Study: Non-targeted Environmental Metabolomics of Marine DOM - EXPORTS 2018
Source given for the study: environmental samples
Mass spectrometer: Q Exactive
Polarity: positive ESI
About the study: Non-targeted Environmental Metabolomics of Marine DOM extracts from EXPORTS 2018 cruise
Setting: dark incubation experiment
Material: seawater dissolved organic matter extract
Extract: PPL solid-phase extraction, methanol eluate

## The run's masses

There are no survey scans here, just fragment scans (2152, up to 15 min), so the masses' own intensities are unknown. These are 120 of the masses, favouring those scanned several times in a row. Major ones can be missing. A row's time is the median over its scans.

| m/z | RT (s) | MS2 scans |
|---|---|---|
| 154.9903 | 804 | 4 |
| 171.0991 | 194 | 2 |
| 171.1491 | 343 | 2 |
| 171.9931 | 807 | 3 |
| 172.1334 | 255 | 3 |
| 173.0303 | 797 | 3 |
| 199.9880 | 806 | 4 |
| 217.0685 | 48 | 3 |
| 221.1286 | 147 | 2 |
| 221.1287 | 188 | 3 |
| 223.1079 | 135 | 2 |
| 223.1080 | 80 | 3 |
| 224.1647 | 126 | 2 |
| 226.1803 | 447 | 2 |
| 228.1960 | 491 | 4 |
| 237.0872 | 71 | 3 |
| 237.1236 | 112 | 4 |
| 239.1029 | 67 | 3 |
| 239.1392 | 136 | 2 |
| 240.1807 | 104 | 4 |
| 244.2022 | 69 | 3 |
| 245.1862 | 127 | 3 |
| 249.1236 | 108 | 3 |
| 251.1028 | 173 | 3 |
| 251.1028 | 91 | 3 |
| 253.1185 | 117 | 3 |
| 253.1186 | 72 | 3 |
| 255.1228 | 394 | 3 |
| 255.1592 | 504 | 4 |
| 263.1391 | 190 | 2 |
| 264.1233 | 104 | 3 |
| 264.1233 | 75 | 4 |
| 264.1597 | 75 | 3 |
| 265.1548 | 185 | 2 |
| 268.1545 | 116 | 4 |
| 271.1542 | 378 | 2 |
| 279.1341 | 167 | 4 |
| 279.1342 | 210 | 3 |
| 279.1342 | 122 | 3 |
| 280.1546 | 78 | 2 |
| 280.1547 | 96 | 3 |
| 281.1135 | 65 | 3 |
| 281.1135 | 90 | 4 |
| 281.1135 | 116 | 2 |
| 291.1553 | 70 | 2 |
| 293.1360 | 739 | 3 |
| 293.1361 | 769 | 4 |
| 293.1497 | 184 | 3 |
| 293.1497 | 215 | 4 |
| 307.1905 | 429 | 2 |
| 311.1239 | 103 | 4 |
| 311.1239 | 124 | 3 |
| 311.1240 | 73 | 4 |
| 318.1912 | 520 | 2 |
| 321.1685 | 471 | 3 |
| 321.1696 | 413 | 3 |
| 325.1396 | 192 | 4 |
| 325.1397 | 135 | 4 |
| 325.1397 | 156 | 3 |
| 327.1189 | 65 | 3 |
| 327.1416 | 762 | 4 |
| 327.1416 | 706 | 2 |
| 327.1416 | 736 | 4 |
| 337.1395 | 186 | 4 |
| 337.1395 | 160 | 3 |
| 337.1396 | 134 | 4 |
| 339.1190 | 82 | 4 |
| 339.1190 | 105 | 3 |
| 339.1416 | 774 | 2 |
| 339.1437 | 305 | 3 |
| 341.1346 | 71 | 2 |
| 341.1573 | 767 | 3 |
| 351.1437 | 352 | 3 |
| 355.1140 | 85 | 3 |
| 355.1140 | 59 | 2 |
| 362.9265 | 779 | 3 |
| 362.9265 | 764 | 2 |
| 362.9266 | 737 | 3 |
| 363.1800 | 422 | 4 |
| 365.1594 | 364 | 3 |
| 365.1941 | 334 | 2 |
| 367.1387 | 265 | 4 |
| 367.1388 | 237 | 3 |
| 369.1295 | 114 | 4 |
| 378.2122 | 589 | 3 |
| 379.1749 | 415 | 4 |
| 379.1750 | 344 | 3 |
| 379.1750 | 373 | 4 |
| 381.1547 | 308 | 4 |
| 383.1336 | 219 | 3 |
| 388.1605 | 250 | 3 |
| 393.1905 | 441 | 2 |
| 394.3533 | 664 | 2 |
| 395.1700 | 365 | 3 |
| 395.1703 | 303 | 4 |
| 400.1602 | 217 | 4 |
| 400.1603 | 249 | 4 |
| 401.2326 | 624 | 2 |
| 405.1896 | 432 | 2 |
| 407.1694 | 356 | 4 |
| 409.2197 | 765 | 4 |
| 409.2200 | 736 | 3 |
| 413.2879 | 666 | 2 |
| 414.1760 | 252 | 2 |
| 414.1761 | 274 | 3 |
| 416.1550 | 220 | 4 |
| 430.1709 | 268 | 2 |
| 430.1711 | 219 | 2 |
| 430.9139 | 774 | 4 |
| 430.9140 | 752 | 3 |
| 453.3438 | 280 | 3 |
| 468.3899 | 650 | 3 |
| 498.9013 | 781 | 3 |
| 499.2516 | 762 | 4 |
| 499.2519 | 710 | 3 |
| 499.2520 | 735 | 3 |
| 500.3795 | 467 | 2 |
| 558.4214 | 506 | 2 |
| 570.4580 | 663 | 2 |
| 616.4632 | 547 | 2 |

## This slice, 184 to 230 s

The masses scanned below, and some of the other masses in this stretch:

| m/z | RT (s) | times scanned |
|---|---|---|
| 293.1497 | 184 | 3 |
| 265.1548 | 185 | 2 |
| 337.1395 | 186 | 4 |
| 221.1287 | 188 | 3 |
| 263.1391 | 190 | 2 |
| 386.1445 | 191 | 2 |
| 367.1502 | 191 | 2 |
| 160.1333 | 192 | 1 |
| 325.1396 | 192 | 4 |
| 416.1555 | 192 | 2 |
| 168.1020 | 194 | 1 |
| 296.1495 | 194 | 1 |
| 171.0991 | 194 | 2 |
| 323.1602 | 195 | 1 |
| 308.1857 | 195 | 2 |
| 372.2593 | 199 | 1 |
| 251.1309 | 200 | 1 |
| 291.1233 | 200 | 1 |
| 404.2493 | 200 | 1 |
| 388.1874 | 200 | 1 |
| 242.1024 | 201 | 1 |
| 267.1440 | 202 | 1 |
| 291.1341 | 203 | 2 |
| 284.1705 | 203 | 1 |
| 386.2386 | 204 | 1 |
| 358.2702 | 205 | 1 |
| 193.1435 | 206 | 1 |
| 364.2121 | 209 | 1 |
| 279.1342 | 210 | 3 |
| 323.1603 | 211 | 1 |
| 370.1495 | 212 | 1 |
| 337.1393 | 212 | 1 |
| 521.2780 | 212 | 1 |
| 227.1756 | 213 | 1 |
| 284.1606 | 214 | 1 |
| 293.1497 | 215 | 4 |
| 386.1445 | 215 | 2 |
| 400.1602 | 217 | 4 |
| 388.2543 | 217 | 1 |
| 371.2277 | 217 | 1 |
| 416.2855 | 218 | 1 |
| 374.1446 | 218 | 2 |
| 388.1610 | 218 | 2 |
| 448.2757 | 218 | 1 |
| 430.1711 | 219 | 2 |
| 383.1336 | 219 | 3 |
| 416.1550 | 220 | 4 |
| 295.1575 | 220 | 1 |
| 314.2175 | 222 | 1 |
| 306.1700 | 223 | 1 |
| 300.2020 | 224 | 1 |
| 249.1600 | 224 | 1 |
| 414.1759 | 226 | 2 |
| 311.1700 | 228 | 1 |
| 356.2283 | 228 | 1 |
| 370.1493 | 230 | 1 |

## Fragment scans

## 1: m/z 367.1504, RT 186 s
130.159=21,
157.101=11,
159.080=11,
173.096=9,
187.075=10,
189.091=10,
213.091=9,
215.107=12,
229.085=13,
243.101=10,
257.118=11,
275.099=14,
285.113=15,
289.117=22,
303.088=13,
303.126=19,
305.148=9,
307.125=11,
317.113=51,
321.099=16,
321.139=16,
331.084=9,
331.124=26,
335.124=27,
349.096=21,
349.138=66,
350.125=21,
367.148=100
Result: Ion formula probably C17H23N2O7+. A better scan would help confirm this.

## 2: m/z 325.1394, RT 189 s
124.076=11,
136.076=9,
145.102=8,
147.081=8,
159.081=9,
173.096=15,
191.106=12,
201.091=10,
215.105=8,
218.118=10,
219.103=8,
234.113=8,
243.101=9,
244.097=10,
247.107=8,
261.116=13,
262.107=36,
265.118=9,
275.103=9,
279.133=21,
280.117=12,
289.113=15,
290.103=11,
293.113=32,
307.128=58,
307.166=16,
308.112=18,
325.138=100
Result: Composition C15H21N2O6+; not identified further.
Assigned peaks: 124.076 C7H10NO+ | 136.076 C8H10NO+ | 145.102 C11H13+ | 147.081 C10H11O+ | 159.081 C11H11O+ | 173.096 C12H13O+ | 191.106 C12H15O2+ | 201.091 C13H13O2+ | 218.118 C13H16NO2+ | 219.103 C13H15O3+ | 234.113 C13H16NO3+ loss of C2H5NO3 | 244.097 C14H14NO3+ | 262.107 C14H16NO4+ loss of CH5NO2 | 265.118 C13H17N2O4+ loss of C2H4O2 | 275.103 C14H15N2O4+ | 290.103 C15H16NO5+ loss of H2O + NH3 | 293.113 C14H17N2O5+ loss of CH4O | 325.138 C15H21N2O6+ (precursor)

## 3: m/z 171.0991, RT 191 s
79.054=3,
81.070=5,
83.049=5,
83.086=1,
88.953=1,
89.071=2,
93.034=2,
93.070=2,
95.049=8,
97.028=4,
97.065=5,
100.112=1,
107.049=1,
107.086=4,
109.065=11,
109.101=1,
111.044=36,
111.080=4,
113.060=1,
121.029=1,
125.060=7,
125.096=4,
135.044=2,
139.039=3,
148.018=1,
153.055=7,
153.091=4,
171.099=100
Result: By mass alone: 125.060 C7H9O2+, 111.044 C6H7O2+, 97.065 C6H9O+, 97.028 C5H5O2+, 95.049 C6H7O+.

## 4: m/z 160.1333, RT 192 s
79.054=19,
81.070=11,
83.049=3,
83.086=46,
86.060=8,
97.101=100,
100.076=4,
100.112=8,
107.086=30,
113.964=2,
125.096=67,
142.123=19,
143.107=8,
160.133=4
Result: Composition C8H18NO2+; not identified further.
Assigned peaks: 79.054 C6H7+ | 81.070 C6H9+ | 83.086 C6H11+ loss of C2H7NO2 | 86.060 C4H8NO+ loss of C4H10O | 97.101 C7H13+ loss of CH5NO2 | 100.112 C6H14N+ loss of C2H4O2 | 107.086 C8H11+ loss of 2 H2O + NH3 | 125.096 C8H13O+ loss of H2O + NH3 | 142.123 C8H16NO+ loss of H2O | 143.107 C8H15O2+ loss of NH3 | 160.133 C8H18NO2+ (precursor)

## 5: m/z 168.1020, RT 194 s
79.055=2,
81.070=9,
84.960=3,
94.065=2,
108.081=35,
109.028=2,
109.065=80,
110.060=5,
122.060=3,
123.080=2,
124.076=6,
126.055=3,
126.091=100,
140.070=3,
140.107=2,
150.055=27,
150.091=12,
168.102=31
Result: Likely formula C9H13NO2 ([M+H]+, ion C9H14NO2+).
Assigned peaks: 81.070 C6H9+ loss of C3H5NO2 | 108.081 C7H10N+ loss of C2H4O2 | 109.065 C7H9O+ loss of C2H5NO | 110.060 C6H8NO+ loss of C3H6O | 124.076 C7H10NO+ loss of C2H4O | 126.091 C7H12NO+ loss of C2H2O | 150.091 C9H12NO+ loss of H2O | 168.102 C9H14NO2+ (precursor)

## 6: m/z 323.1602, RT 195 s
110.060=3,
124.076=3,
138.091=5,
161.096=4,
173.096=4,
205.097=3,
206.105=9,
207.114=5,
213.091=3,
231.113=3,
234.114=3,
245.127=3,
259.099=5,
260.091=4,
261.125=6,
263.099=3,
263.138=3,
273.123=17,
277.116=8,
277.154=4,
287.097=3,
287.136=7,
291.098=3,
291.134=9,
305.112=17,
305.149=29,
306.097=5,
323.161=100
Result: Ion formula probably C16H23N2O5+.
Assigned peaks: 110.060 C6H8NO+ | 124.076 C7H10NO+ | 138.091 C8H12NO+ | 161.096 C11H13O+ | 173.096 C12H13O+ | 205.097 C11H13N2O2+ | 206.105 C11H14N2O2+• | 207.114 C11H15N2O2+ | 213.091 C14H13O2+ | 231.113 C13H15N2O2+ loss of C3H8O3 | 260.091 C14H14NO4+ | 263.138 C14H19N2O3+ loss of C2H4O2 | 273.123 C15H17N2O3+ | 291.134 C15H19N2O4+ loss of CH4O | 305.149 C16H21N2O4+ loss of H2O | 323.161 C16H23N2O5+ (precursor)

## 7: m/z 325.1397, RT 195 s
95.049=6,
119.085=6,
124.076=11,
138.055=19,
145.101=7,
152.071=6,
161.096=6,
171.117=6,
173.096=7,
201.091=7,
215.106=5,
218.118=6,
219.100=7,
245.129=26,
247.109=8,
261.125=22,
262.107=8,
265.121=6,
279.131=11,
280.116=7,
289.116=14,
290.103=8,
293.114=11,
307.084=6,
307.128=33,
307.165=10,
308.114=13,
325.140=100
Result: Composition C15H21N2O6+; not identified further.
Assigned peaks: 95.049 C6H7O+ | 119.085 C9H11+ | 124.076 C7H10NO+ | 138.055 C7H8NO2+ | 145.101 C11H13+ | 152.071 C8H10NO2+ | 161.096 C11H13O+ | 171.117 C13H15+ | 173.096 C12H13O+ | 201.091 C13H13O2+ | 218.118 C13H16NO2+ | 245.129 C14H17N2O2+ loss of CH4O4 | 247.109 C13H15N2O3+ loss of C2H6O3 | 262.107 C14H16NO4+ loss of CH5NO2 | 290.103 C15H16NO5+ loss of H2O + NH3 | 293.114 C14H17N2O5+ loss of CH4O | 308.114 C15H18NO6+ loss of NH3 | 325.140 C15H21N2O6+ (precursor)

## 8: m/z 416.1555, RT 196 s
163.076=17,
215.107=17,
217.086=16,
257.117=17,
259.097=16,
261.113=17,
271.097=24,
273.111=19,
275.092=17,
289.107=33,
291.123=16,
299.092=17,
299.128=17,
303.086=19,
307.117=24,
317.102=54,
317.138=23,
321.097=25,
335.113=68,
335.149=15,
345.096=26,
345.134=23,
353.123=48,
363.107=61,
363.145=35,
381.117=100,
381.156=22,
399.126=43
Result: Likely formula C18H22O10 ([M+NH4]+, ion C18H26NO10+).
Assigned peaks: 163.076 C10H11O2+ | 215.107 C14H15O2+ | 217.086 C13H13O3+ | 257.117 C16H17O3+ | 259.097 C15H15O4+ | 261.113 C15H17O4+ | 271.097 C16H15O4+ | 275.092 C15H15O5+ | 289.107 C16H17O5+ | 291.123 C16H19O5+ | 299.092 C17H15O5+ | 303.086 C16H15O6+ | 307.117 C16H19O6+ | 317.102 C17H17O6+ | 321.097 C16H17O7+ | 335.113 C17H19O7+ | 345.096 C18H17O7+ | 353.123 C17H21O8+ loss of CH5NO2 | 363.107 C18H19O8+ loss of 2 H2O + NH3

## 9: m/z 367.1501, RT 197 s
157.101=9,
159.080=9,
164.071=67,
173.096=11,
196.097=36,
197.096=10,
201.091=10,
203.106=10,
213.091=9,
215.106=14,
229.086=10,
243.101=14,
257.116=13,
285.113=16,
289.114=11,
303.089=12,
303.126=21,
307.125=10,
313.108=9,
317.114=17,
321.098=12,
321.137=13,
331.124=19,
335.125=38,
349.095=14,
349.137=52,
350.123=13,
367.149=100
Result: Composition C17H23N2O7+; not identified further.
Assigned peaks: 157.101 C12H13+ | 159.080 C11H11O+ | 164.071 C9H10NO2+ | 173.096 C12H13O+ | 196.097 C10H14NO3+ | 197.096 C14H13O+ | 201.091 C13H13O2+ | 203.106 C13H15O2+ | 213.091 C14H13O2+ | 215.106 C14H15O2+ | 229.086 C14H13O3+ | 243.101 C15H15O3+ | 317.114 C16H17N2O5+ | 321.098 C16H17O7+ loss of CH6N2 | 335.125 C16H19N2O6+ loss of CH4O | 350.123 C17H20NO7+ loss of NH3 | 367.149 C17H23N2O7+ (precursor)

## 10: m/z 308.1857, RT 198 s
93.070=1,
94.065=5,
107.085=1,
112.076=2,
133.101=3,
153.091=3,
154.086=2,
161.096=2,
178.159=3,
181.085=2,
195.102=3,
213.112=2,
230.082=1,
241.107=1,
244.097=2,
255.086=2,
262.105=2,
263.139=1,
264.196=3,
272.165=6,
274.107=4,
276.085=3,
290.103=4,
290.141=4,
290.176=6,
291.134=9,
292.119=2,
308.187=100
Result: Composition C17H26NO4+; not identified further.
Assigned peaks: 93.070 C7H9+ | 94.065 C6H8N+ | 107.085 C8H11+ | 112.076 C6H10NO+ | 133.101 C10H13+ | 153.091 C9H13O2+ | 154.086 C8H12NO2+ | 161.096 C11H13O+ | 178.159 C12H20N+ | 181.085 C10H13O3+ | 195.102 C11H15O3+ | 213.112 C11H17O4+ loss of C6H9N | 264.196 C16H26NO2+ loss of CO2 | 272.165 C17H22NO2+ loss of 2 H2O | 290.176 C17H24NO3+ loss of H2O | 308.187 C17H26NO4+ (precursor)

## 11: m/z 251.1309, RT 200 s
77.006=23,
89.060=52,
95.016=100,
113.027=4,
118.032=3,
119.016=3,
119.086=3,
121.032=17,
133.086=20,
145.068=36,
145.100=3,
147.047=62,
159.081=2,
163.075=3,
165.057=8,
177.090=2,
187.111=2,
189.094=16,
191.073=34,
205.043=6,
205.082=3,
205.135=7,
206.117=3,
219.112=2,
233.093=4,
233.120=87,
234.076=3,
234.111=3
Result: Tentative formulas, best first: C11H23O4S+ 0.80. If right, neutral C11H22O4S, [M+H]+. Under C11H23O4S+: fragments: 233.120 C11H21O3S+, 191.073 C8H15O3S+, 189.094 C9H17O2S+, 165.057 C6H13O3S+, 147.047 C6H11O2S+, 145.068 C7H13OS+, 133.086 C6H13O3+, 121.032 C4H9O2S+, 95.016 C2H7O2S+, 89.060 C4H9O2+, 77.006 C2H5OS+. Precursor loses H2O to 233.120.

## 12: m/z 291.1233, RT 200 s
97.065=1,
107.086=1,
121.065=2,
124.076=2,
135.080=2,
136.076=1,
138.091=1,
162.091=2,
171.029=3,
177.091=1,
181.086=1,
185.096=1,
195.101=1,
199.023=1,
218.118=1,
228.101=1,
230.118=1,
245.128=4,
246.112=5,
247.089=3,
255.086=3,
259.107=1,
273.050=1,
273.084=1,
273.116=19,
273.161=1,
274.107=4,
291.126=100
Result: By mass alone: 171.029 C7H7O5+, 138.091 C8H12NO+, 136.076 C8H10NO+, 135.080 C9H11O+, 124.076 C7H10NO+, 121.065 C8H9O+, 107.086 C8H11+, 97.065 C6H9O+.

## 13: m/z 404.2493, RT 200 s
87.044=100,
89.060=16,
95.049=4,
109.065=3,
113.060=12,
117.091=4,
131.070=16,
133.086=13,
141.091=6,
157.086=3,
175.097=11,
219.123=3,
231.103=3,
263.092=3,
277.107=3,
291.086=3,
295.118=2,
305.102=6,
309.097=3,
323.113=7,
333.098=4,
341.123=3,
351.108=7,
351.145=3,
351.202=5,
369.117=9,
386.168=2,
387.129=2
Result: Ion formula probably C16H38NO10+. Another ion of the same compound would help confirm this.
Assigned peaks: 87.044 C4H7O2+ | 89.060 C4H9O2+ | 95.049 C6H7O+ | 113.060 C6H9O2+ | 131.070 C6H11O3+ | 133.086 C6H13O3+ | 141.091 C8H13O2+ | 175.097 C8H15O4+ | 351.202 C16H31O8+ loss of 2 H2O + NH3

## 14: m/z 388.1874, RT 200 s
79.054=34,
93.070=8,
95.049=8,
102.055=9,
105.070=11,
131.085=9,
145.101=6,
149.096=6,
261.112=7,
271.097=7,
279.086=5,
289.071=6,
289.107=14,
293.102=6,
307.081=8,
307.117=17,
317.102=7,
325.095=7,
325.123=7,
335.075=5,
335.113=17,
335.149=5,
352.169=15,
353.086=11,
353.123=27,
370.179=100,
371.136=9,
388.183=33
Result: Likely metal adduct ion.

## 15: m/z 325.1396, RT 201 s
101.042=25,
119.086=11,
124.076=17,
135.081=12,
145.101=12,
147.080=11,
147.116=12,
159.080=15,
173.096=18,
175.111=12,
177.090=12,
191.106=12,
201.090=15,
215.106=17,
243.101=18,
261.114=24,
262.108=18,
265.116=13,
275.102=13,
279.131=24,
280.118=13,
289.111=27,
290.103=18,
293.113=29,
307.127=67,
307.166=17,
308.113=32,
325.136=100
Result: Composition C15H21N2O6+; not identified further.
Assigned peaks: 119.086 C9H11+ | 124.076 C7H10NO+ | 135.081 C9H11O+ | 145.101 C11H13+ | 147.080 C10H11O+ | 147.116 C11H15+ | 159.080 C11H11O+ | 173.096 C12H13O+ | 175.111 C12H15O+ | 177.090 C11H13O2+ | 191.106 C12H15O2+ | 215.106 C14H15O2+ | 262.108 C14H16NO4+ loss of CH5NO2 | 275.102 C14H15N2O4+ | 280.118 C14H18NO5+ loss of CH3NO | 290.103 C15H16NO5+ loss of H2O + NH3 | 293.113 C14H17N2O5+ loss of CH4O | 308.113 C15H18NO6+ loss of NH3 | 325.136 C15H21N2O6+ (precursor)

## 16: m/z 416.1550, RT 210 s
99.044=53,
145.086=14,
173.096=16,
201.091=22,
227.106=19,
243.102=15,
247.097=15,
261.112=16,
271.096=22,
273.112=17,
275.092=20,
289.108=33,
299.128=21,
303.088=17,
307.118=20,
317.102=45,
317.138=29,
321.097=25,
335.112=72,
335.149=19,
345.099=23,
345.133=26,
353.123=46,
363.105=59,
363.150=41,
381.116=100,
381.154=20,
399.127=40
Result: Likely formula C18H22O10 ([M+NH4]+, ion C18H26NO10+).
Assigned peaks: 99.044 C5H7O2+ | 145.086 C7H13O3+ | 173.096 C12H13O+ | 201.091 C13H13O2+ | 227.106 C15H15O2+ | 243.102 C15H15O3+ | 247.097 C14H15O4+ | 261.112 C15H17O4+ | 271.096 C16H15O4+ | 273.112 C16H17O4+ | 275.092 C15H15O5+ | 289.108 C16H17O5+ | 307.118 C16H19O6+ | 317.102 C17H17O6+ | 321.097 C16H17O7+ | 335.112 C17H19O7+ | 353.123 C17H21O8+ loss of CH5NO2

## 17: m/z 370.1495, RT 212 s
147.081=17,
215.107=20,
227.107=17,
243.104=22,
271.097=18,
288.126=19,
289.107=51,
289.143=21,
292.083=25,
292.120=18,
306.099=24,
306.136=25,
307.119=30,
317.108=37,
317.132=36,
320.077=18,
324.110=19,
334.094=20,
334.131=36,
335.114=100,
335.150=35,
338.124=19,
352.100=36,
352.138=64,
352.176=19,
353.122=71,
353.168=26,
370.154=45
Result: Composition C17H24NO8+; not identified further.

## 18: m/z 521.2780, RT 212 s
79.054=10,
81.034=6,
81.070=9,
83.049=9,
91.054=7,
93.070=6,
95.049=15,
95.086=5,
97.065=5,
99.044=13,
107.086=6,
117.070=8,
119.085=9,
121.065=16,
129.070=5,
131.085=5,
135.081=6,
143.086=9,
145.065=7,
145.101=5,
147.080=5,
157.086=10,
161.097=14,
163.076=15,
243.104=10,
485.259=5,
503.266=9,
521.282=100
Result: Tentative formulas, best first: C25H45O9S+ 0.31; C27H42N2O6P+ 0.15. By mass alone: 157.086 C8H13O3+, 145.101 C11H13+, 145.065 C10H9O+, 143.086 C11H11+, 135.081 C9H11O+, 131.085 C10H11+, 129.070 C10H9+, 121.065 C8H9O+, 119.085 C9H11+, 117.070 C9H9+, 107.086 C8H11+, 99.044 C5H7O2+, 97.065 C6H9O+, 95.086 C7H11+, 95.049 C6H7O+, 93.070 C7H9+, 91.054 C7H7+, 83.049 C5H7O+, 81.070 C6H9+, 81.034 C5H5O+, 79.054 C6H7+. Often a marker: 91.054 (benzyl or tropylium); isomers are possible.

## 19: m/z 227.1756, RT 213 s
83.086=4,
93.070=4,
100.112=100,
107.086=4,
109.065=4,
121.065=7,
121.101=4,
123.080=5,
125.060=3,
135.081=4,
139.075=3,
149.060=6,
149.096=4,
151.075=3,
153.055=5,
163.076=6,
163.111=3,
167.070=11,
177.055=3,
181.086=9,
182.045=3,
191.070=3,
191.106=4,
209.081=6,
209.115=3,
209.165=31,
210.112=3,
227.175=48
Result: Ion formula probably C12H23N2O2+.
Assigned peaks: 83.086 C6H11+ | 93.070 C7H9+ | 100.112 C6H14N+ | 107.086 C8H11+ | 109.065 C7H9O+ | 121.065 C8H9O+ | 121.101 C9H13+ | 123.080 C8H11O+ | 135.081 C9H11O+ | 209.165 C12H21N2O+ loss of H2O | 227.175 C12H23N2O2+ (precursor)

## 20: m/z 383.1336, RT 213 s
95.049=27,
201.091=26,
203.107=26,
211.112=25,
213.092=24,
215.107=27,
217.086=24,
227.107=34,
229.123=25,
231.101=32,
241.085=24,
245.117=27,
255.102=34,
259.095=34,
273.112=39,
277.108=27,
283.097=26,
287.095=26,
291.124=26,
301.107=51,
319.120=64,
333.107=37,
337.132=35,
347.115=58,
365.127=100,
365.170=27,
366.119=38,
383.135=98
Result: Likely formula C18H22O9 ([M+H]+, ion C18H23O9+).
Assigned peaks: 95.049 C6H7O+ | 201.091 C13H13O2+ | 203.107 C13H15O2+ | 211.112 C15H15O+ | 213.092 C14H13O2+ | 215.107 C14H15O2+ | 217.086 C13H13O3+ | 227.107 C15H15O2+ | 229.123 C15H17O2+ | 231.101 C14H15O3+ | 245.117 C15H17O3+ | 255.102 C16H15O3+ | 273.112 C16H17O4+ | 283.097 C17H15O4+ | 301.107 C17H17O5+ | 383.135 C18H23O9+ (precursor)

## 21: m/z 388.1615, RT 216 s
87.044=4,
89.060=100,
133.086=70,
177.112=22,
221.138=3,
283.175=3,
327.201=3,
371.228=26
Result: Likely formula C17H22O9 ([M+NH4]+, ion C17H26NO9+).
Assigned peaks: 89.060 C4H9O2+ | 133.086 C6H13O3+ | 177.112 C8H17O4+

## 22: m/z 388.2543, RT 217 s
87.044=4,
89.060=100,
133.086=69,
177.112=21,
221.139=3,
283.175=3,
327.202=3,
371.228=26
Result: Octaethylene glycol, OCCOCCOCCOCCOCCOCCOCCOCCO; C16H34O9, [M+NH4]+. No standard was run. Likely class: Organooxygen compounds.
Assigned peaks: 89.060 C4H9O2+ | 133.086 C6H13O3+ | 177.112 C8H17O4+ | 371.228 C16H35O9+ loss of NH3
Ranked candidates for C16H34O9 [M+NH4]+: Octaethylene glycol, OCCOCCOCCOCCOCCOCCOCCOCCO: 0.91 | none of these: 0.09

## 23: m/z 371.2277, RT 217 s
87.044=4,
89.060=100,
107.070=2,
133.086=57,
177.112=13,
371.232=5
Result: Comes out with scan 22, and the two masses fit one molecule, C16H34O9, as [M+NH4]+ there and [M+H]+ here. So this ion is probably C16H35O9+.
Assigned peaks: 87.044 C4H7O2+ | 89.060 C4H9O2+ | 133.086 C6H13O3+ | 177.112 C8H17O4+ | 371.232 C16H35O9+ (precursor)

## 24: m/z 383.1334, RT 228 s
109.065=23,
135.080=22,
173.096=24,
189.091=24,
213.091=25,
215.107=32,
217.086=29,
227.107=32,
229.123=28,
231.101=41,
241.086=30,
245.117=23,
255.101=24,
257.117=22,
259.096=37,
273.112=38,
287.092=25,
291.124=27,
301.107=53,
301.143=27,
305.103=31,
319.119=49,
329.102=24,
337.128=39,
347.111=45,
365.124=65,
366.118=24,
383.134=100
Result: Reads as calcium adduct ion (CaC18H28O4Cl+).

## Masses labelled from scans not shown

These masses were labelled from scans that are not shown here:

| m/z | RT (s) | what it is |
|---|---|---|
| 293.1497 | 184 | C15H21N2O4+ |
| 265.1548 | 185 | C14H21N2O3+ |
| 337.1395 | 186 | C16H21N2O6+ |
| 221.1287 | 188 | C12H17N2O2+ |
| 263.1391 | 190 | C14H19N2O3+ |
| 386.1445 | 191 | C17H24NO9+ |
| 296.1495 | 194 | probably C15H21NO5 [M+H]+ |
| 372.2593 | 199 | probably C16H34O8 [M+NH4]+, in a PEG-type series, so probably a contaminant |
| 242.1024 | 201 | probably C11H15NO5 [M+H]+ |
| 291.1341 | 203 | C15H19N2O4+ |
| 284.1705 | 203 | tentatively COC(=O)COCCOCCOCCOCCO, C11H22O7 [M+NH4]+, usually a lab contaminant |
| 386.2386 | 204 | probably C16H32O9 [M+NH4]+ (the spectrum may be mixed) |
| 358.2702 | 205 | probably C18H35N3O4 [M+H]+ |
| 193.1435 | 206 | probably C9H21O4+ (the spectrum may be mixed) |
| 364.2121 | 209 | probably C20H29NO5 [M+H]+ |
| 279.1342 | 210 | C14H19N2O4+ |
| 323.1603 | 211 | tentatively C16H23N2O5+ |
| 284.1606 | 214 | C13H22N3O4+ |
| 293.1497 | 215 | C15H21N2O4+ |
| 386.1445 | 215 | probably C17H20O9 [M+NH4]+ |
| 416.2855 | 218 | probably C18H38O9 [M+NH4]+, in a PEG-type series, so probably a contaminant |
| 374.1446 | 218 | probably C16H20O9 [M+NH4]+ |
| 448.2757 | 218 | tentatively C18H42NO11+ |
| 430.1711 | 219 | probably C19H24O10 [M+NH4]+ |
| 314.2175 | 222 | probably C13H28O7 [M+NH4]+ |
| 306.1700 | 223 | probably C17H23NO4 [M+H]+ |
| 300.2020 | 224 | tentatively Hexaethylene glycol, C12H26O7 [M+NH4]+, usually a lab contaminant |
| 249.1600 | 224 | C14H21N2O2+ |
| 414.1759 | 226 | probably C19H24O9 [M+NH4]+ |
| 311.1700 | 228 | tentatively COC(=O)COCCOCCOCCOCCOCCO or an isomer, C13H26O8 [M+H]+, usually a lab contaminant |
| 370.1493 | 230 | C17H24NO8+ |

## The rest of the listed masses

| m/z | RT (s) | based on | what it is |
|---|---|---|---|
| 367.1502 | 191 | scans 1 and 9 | tentatively C17H23N2O7+ |
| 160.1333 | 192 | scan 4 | C8H18NO2+ |
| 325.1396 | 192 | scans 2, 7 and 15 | C15H21N2O6+ |
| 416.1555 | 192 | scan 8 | probably C18H22O10 [M+NH4]+ |
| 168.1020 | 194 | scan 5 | probably C9H13NO2 [M+H]+ |
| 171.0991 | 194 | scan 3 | no label |
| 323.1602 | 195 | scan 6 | tentatively C16H23N2O5+ |
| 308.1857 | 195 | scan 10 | C17H26NO4+ |
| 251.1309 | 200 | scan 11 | no label |
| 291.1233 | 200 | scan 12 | no label |
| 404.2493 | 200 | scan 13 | tentatively C16H38NO10+ |
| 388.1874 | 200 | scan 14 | probably a metal adduct ion |
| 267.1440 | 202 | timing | probably [M+H]+ of the molecule that gives 284.1705 (tentatively COC(=O)COCCOCCOCCOCCO), usually a lab contaminant |
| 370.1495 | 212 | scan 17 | probably C17H24NO8+ |
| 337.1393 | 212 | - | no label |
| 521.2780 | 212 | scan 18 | no label |
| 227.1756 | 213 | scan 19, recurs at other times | tentatively C12H23N2O2+ (perhaps background, or a peak's tail) |
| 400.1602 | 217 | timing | probably [M+NH4]+ of the molecule that gives 383.1336 (C18H22O9) |
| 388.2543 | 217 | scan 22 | Octaethylene glycol, C16H34O9 [M+NH4]+, usually a lab contaminant |
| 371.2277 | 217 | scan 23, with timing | probably [M+H]+ of the molecule that gives 388.2543 (Octaethylene glycol), usually a lab contaminant |
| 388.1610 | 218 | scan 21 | probably C17H22O9 [M+NH4]+ |
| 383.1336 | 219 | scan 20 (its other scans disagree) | probably C18H22O9 [M+H]+ |
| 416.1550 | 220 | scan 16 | probably C18H22O10 [M+NH4]+ |
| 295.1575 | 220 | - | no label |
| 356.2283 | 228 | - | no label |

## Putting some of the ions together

- At 203 s, 2 masses probably come from one molecule, tentatively COC(=O)COCCOCCOCCOCCO (C11H22O7), usually a lab contaminant: 284.1705 [M+NH4]+ and 267.1440 [M+H]+.
- At 217 s, 2 masses probably come from one molecule, Octaethylene glycol (C16H34O9), usually a lab contaminant: 388.2543 [M+NH4]+ and 371.2277 [M+H]+.
- At 219 s, 2 masses probably come from one molecule, C18H22O9: 383.1336 [M+H]+ and 400.1602 [M+NH4]+.